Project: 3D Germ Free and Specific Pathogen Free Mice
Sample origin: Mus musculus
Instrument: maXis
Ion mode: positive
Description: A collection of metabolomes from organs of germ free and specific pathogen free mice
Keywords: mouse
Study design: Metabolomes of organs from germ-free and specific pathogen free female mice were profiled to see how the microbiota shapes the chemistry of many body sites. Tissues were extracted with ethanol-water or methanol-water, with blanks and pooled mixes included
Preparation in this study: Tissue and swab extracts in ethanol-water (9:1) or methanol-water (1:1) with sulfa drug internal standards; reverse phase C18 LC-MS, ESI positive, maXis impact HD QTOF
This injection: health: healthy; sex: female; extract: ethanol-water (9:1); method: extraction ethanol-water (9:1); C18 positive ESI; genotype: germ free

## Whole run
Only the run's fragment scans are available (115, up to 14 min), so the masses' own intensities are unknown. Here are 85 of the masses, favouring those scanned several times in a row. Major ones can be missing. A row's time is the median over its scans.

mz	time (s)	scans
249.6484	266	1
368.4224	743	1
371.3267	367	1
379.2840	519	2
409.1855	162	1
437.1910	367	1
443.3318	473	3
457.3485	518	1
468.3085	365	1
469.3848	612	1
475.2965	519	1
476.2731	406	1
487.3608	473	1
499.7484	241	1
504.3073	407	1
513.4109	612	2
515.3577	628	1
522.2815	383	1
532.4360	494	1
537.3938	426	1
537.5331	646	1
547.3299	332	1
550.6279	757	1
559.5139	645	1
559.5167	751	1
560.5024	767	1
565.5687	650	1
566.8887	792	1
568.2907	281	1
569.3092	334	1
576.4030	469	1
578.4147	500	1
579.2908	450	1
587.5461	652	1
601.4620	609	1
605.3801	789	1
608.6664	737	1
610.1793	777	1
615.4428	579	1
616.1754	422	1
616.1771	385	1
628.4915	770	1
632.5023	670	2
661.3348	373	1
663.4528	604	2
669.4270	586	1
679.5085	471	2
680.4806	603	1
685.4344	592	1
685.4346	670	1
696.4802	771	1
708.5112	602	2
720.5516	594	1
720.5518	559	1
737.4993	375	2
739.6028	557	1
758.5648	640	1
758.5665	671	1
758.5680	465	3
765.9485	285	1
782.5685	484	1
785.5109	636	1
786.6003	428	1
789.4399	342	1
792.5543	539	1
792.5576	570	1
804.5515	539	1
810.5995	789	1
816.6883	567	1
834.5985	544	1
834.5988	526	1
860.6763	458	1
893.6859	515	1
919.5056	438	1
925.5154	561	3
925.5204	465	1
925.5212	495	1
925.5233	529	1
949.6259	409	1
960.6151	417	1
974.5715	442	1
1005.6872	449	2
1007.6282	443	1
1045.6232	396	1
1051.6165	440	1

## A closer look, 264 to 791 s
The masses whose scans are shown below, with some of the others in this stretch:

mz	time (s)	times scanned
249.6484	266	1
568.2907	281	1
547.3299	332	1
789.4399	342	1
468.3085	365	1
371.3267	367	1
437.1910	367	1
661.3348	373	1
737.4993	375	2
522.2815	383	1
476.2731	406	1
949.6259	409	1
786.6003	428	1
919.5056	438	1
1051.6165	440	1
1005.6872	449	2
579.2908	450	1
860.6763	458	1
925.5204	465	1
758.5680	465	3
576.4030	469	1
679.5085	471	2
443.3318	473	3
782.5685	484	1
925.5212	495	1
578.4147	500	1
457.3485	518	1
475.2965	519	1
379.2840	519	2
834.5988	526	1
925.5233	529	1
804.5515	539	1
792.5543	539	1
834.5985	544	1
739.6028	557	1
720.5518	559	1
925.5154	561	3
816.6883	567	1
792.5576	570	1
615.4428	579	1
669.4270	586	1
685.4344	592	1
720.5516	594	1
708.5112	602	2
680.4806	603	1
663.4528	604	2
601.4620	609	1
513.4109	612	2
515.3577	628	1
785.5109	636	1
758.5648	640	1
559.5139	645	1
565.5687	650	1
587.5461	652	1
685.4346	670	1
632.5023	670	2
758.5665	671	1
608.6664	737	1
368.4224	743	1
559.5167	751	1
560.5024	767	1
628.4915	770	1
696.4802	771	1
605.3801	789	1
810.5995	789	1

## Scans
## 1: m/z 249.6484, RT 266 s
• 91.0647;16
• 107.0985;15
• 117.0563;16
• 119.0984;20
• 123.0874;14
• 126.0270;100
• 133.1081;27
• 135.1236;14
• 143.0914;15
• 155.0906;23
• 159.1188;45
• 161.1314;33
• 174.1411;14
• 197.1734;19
Not annotated.

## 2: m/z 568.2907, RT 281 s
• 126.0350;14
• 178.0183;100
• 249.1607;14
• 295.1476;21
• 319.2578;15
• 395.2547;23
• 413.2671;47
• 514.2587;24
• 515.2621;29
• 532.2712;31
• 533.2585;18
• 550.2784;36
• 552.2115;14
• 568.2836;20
The ion is C27H47NNaO8S+. Confidence 0.91.
Annotated peaks: 126.0350 C4H9NNaS+; 515.2621 C24H44NaO8S+; 550.2784 C27H45NNaO7S+

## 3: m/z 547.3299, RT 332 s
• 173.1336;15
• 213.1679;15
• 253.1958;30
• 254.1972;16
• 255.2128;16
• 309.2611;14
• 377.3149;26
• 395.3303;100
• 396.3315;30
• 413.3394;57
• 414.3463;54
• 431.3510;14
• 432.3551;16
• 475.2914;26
Best ion formula, uncertain: C28H51O8S+. This ion alone may not settle the call.

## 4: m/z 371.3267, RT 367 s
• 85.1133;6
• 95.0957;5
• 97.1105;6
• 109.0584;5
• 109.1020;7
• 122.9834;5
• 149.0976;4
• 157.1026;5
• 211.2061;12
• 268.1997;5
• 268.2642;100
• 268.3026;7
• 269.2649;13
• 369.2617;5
The ion is C21H43N2O3+. Confidence 0.95.
Annotated peaks: 109.1020 C8H13+; 211.2061 C14H27O+; 268.2642 C17H34NO+

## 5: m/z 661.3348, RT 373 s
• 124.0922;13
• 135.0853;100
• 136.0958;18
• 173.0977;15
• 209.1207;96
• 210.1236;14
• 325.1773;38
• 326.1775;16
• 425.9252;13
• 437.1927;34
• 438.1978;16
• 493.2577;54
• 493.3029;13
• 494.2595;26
Best ion formula, uncertain: C39H49O9+. This scan alone may not settle the call.

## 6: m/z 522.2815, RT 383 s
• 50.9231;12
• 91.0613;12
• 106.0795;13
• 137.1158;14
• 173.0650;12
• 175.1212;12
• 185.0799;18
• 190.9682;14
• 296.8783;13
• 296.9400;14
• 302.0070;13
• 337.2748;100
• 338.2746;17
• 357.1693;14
Ion C24H45NO9P+, likely [M+H]+ of C24H44NO9P; structure open.

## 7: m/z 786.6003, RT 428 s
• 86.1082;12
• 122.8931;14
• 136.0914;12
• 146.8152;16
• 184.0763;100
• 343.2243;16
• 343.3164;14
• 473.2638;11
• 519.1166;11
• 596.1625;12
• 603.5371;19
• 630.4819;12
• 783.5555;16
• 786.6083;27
Best ion formula, uncertain: C44H85NO8P+. Confidence 0.84. Class: Glycerophospholipids.
Annotated peaks: 184.0763 C12H10NO+; 343.2243 C15H36O6P+; 473.2638 C24H42O7P+; 630.4819 C35H69NO6P+; 786.6083 C44H85NO8P+ (precursor)

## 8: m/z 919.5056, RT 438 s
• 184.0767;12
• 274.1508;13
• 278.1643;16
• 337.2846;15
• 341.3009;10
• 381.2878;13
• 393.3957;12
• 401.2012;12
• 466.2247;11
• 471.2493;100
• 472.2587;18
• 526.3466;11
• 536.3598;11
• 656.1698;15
Best ion formula, uncertain: C44H82NaO14P2+. This ion alone may not settle the call. Confidence 0.52.

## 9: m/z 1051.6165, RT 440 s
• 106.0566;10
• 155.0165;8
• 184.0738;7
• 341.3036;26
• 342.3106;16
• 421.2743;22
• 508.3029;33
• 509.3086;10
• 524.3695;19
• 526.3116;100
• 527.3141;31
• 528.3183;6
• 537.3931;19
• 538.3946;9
Best ion formula, uncertain: C48H97N2O18P2+. Some main peaks are unassigned, so the spectrum may be mixed.

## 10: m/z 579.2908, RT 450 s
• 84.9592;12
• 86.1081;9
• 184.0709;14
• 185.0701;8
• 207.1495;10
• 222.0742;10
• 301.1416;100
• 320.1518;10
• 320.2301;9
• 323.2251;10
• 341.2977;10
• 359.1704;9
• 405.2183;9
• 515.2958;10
Best ion formula, uncertain: C32H44NaO8+. This scan alone may not settle the call. Confidence 0.80.
Annotated peaks: 359.1704 C17H27O8+

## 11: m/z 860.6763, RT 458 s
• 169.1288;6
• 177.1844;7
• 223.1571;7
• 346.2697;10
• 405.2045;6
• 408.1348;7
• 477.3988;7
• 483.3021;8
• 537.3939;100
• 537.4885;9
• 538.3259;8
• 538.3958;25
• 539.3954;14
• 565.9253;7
Best ion formula, uncertain: C55H90NO6+. Confidence 0.60.
Annotated peaks: 405.2045 C26H29O4+; 537.3939 C35H53O4+; 537.4885 C34H65O4+; 539.3954 C34H53NO4+•

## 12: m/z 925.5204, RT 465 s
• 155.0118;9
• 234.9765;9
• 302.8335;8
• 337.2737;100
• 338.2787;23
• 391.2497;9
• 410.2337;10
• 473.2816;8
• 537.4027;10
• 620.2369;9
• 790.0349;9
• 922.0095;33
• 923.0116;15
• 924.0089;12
[M+H]+ of C45H82O15P2; a weak lead is CCCCCC=CCC=CCCCCCCCC(=O)OCC(O)COP(=O)(O)OCC(O)COP(=O)(O)OCC(O)COC(=O)CCCCCCCC=CCC=CCCCCC or something close to it. Confidence 0.58.
Annotated peaks: 234.9765 C3H9O8P2+; 337.2737 C21H37O3+; 391.2497 C23H35O5+; 537.4027 C28H57O9+
Ranked candidates for C45H82O15P2 [M+H]+: CCCCCC=CCC=CCCCCCCCC(=O)OCC(O)COP(=O)(O)OCC(O)COP(=O)(O)OCC(O)COC(=O)CCCCCCCC=CCC=CCCCCC, p=43%; DLCL 36:4, CCCCCC=CC=CCCCCCCCCC(=O)OCC(O)COP(=O)(O)OCC(O)COP(=O)(O)OCC(O)COC(=O)CCCCCCCCC=CC=CCCCCC, p=5%; something else, p=52%

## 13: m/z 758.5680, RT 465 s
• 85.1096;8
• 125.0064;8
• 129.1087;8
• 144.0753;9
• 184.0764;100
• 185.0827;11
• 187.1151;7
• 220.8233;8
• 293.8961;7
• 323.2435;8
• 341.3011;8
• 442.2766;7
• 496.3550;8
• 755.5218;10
[M+H]+ of PC 34:2, C42H80NO8P. Confidence 1.00.
Annotated peaks: 184.0764 C12H10NO+; 496.3550 C28H51NO4P+

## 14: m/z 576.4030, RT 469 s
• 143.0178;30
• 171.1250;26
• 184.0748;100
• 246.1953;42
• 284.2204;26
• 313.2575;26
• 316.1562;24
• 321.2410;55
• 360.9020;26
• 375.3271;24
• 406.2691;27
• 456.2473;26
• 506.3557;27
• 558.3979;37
Best ion formula, uncertain: C30H59NO7P+. This scan alone may not settle the call.

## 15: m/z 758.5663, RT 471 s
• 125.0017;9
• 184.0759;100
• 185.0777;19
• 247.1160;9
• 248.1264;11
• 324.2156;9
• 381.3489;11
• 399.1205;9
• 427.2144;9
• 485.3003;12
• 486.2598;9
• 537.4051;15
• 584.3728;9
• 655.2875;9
Ion C42H81NO8P+, likely [M+H]+ of C42H80NO8P; structure open. Confidence 0.75. Class: Glycerophospholipids.
Annotated peaks: 184.0759 C12H10NO+; 324.2156 C18H30NO4+; 485.3003 C26H46O6P+; 537.4051 C32H58O4P+

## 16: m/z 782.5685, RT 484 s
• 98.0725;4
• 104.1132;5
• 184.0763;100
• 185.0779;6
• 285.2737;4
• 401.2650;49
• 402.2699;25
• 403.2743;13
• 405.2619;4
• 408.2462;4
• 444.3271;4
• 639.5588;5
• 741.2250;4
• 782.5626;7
Likely the lipid PC 36:4 (C44H80NO8P, [M+H]+). Confidence 0.75.
Annotated peaks: 184.0763 C12H10NO+; 401.2650 C18H42O7P+; 405.2619 C24H37O5+; 782.5626 C44H81NO8P+ (precursor)

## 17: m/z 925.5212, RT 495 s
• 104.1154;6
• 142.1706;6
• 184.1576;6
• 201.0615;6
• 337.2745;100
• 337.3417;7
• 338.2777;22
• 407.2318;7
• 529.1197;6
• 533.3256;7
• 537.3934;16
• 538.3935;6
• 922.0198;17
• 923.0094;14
[M+H]+ of C45H82O15P2; a weak lead is CCCCCC=CCC=CCCCCCCCC(=O)OCC(O)COP(=O)(O)OCC(O)COP(=O)(O)OCC(O)COC(=O)CCCCCCCC=CCC=CCCCCC or something close to it. Confidence 0.65.
Annotated peaks: 201.0615 C5H13O8+; 337.2745 C21H37O3+; 407.2318 C16H41O7P2+; 533.3256 C27H50O8P+; 537.3934 C28H58O7P+
Ranked candidates for C45H82O15P2 [M+H]+: CCCCCC=CCC=CCCCCCCCC(=O)OCC(O)COP(=O)(O)OCC(O)COP(=O)(O)OCC(O)COC(=O)CCCCCCCC=CCC=CCCCCC, p=43%; CCC=CCC=CCC=CCCCCCCCC(=O)OCC(O)COP(=O)(O)OCC(O)COP(=O)(O)OCC(O)COC(=O)CCCCCCCC=CCCCCCCCC, p=4%; DLCL 36:4, CCCCCC=CC=CCCCCCCCCC(=O)OCC(O)COP(=O)(O)OCC(O)COP(=O)(O)OCC(O)COC(=O)CCCCCCCCC=CC=CCCCCC, p=4%; something else, p=49%

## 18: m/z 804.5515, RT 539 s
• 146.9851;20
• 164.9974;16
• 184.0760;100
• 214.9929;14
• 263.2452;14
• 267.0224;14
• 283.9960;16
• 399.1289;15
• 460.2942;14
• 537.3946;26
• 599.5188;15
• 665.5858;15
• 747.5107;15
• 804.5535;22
Likely the lipid PC 38:7 (C46H78NO8P, [M+H]+). Confidence 0.75.
Annotated peaks: 146.9851 C4H4O4P+; 184.0760 C12H10NO+; 283.9960 C10H7NO7P+; 665.5858 C45H77O3+; 804.5535 C46H79NO8P+ (precursor)

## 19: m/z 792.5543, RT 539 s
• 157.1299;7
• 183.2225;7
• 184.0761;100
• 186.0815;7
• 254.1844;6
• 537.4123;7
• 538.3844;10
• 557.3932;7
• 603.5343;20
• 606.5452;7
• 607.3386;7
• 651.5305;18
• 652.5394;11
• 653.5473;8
Best ion formula, uncertain: C45H79NO8P+. Confidence 0.82.
Annotated peaks: 184.0761 C12H10NO+; 538.3844 C27H57NO7P+; 603.5343 C39H71O4+; 606.5452 C38H72NO4+; 607.3386 C33H52O8P+; 653.5473 C43H73O4+

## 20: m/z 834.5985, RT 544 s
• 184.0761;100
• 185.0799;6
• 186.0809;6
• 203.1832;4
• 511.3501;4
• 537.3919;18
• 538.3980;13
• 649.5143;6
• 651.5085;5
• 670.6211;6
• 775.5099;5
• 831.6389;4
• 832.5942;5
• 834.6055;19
Likely the lipid PC 40:6 (C48H84NO8P, [M+H]+). Confidence 0.78.
Annotated peaks: 184.0761 C12H10NO+; 649.5143 C36H74O7P+; 651.5085 C39H72O5P+; 834.6055 C48H85NO8P+ (precursor)

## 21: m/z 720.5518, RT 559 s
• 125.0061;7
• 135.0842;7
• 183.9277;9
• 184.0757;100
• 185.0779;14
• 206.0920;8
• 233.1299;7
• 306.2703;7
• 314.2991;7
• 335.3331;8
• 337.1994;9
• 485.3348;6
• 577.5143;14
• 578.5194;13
The ion is C39H79NO8P+. Confidence 0.98.
Annotated peaks: 184.0757 C12H10NO+; 233.1299 C11H22O3P+; 337.1994 C19H29O5+

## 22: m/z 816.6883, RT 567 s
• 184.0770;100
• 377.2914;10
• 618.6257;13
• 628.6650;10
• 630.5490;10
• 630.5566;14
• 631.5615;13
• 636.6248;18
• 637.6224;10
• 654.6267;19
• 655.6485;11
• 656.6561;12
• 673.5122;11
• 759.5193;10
Precursor loses C6H12O6 to 636.6248.

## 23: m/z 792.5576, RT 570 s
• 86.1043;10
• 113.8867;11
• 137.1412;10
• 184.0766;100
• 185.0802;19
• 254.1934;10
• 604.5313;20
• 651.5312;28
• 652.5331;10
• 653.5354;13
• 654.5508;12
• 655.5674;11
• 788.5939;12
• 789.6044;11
Best ion formula, uncertain: C45H79NO8P+. This scan alone may not settle the call. Confidence 0.78.
Annotated peaks: 184.0766 C12H10NO+; 604.5313 C38H70NO4+; 655.5674 C43H75O4+

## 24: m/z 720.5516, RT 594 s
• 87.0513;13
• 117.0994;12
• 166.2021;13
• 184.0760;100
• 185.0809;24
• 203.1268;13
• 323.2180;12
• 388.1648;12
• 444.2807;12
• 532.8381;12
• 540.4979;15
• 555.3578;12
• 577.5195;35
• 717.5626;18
Ion C39H79NO8P+, likely [M+H]+ of C39H78NO8P; structure open.

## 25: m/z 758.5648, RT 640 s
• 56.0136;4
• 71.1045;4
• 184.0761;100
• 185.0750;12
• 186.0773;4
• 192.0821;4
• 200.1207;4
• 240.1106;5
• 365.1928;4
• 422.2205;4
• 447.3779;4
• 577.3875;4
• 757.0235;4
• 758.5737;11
Ion C42H81NO8P+, likely [M+H]+ of C42H80NO8P; structure open. Confidence 0.89.
Annotated peaks: 56.0136 C2H2NO+; 184.0761 C12H10NO+; 577.3875 C30H58O8P+; 758.5737 C42H81NO8P+ (precursor)

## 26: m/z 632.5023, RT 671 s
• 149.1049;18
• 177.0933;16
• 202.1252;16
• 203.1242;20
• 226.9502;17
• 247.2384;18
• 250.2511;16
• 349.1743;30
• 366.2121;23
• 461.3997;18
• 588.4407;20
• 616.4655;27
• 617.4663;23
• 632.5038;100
The ion is C40H67NNaO3+. This ion alone may not settle the call.

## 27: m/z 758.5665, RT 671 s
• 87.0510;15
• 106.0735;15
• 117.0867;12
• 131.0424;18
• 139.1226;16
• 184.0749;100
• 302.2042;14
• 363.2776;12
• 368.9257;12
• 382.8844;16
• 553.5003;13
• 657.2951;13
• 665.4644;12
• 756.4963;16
PC 34:2, C42H80NO8P, [M+H]+; phosphatidylcholine by its class-specific fragments.
Annotated peaks: 184.0749 C12H10NO+; 363.2776 C22H37NO3+•

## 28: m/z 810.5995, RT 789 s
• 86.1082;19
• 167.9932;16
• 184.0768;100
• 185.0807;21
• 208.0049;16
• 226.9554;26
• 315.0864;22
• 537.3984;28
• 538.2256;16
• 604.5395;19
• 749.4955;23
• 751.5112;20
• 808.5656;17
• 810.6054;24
Likely the lipid PC 38:4 (C46H84NO8P, [M+H]+).

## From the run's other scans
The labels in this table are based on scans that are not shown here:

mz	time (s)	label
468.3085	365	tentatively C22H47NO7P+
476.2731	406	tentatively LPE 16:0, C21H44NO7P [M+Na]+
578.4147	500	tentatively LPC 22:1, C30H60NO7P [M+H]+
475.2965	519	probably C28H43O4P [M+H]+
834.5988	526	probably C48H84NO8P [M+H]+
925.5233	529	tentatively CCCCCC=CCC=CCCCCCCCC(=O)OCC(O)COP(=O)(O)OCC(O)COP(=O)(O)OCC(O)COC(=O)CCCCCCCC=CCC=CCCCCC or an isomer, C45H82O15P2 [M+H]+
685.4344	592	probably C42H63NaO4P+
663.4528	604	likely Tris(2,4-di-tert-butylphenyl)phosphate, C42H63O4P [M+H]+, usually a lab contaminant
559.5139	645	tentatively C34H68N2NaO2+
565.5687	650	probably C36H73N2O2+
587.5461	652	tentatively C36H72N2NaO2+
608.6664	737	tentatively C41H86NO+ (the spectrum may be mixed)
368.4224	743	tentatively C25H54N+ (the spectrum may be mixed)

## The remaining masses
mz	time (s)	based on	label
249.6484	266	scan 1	no label
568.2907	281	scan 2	C27H47NNaO8S+
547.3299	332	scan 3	tentatively C28H51O8S+
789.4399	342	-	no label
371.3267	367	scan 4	C21H43N2O3+
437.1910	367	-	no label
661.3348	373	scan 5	tentatively C39H49O9+
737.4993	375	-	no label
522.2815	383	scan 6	probably C24H44NO9P [M+H]+
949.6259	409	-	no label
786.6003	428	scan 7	tentatively C44H85NO8P+
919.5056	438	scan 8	tentatively C44H82NaO14P2+
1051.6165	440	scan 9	tentatively C48H97N2O18P2+ (the spectrum may be mixed)
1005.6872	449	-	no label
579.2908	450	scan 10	tentatively C32H44NaO8+
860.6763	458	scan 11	tentatively C55H90NO6+
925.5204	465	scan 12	tentatively CCCCCC=CCC=CCCCCCCCC(=O)OCC(O)COP(=O)(O)OCC(O)COP(=O)(O)OCC(O)COC(=O)CCCCCCCC=CCC=CCCCCC or an isomer, C45H82O15P2 [M+H]+
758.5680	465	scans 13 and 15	PC 34:2, C42H80NO8P [M+H]+
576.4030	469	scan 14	tentatively C30H59NO7P+
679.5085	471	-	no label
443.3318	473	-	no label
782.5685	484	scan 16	likely PC 36:4, C44H80NO8P [M+H]+
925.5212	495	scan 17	tentatively CCCCCC=CCC=CCCCCCCCC(=O)OCC(O)COP(=O)(O)OCC(O)COP(=O)(O)OCC(O)COC(=O)CCCCCCCC=CCC=CCCCCC or an isomer, C45H82O15P2 [M+H]+
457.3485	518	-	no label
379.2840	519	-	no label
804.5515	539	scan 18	likely PC 38:7, C46H78NO8P [M+H]+
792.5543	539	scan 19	tentatively C45H79NO8P+
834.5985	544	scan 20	likely PC 40:6, C48H84NO8P [M+H]+
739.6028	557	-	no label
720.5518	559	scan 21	C39H79NO8P+
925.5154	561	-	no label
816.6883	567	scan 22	no label
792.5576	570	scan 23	tentatively C45H79NO8P+
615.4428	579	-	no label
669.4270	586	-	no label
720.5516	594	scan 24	probably C39H78NO8P [M+H]+
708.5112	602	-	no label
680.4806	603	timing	probably [M+NH4]+ of the molecule that gives 663.4528 (likely Tris(2,4-di-tert-butylphenyl)phosphate), usually a lab contaminant
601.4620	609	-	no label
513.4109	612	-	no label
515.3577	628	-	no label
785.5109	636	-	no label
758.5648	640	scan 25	probably C42H80NO8P [M+H]+
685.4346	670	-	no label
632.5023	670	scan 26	probably C40H67NNaO3+
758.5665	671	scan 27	PC 34:2, C42H80NO8P [M+H]+
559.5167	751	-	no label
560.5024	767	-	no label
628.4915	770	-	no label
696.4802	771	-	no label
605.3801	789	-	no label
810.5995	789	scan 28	likely PC 38:4, C46H84NO8P [M+H]+

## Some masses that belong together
- At 604 s, 2 masses probably come from one molecule, likely Tris(2,4-di-tert-butylphenyl)phosphate (C42H63O4P), usually a lab contaminant: 663.4528 [M+H]+ and 680.4806 [M+NH4]+.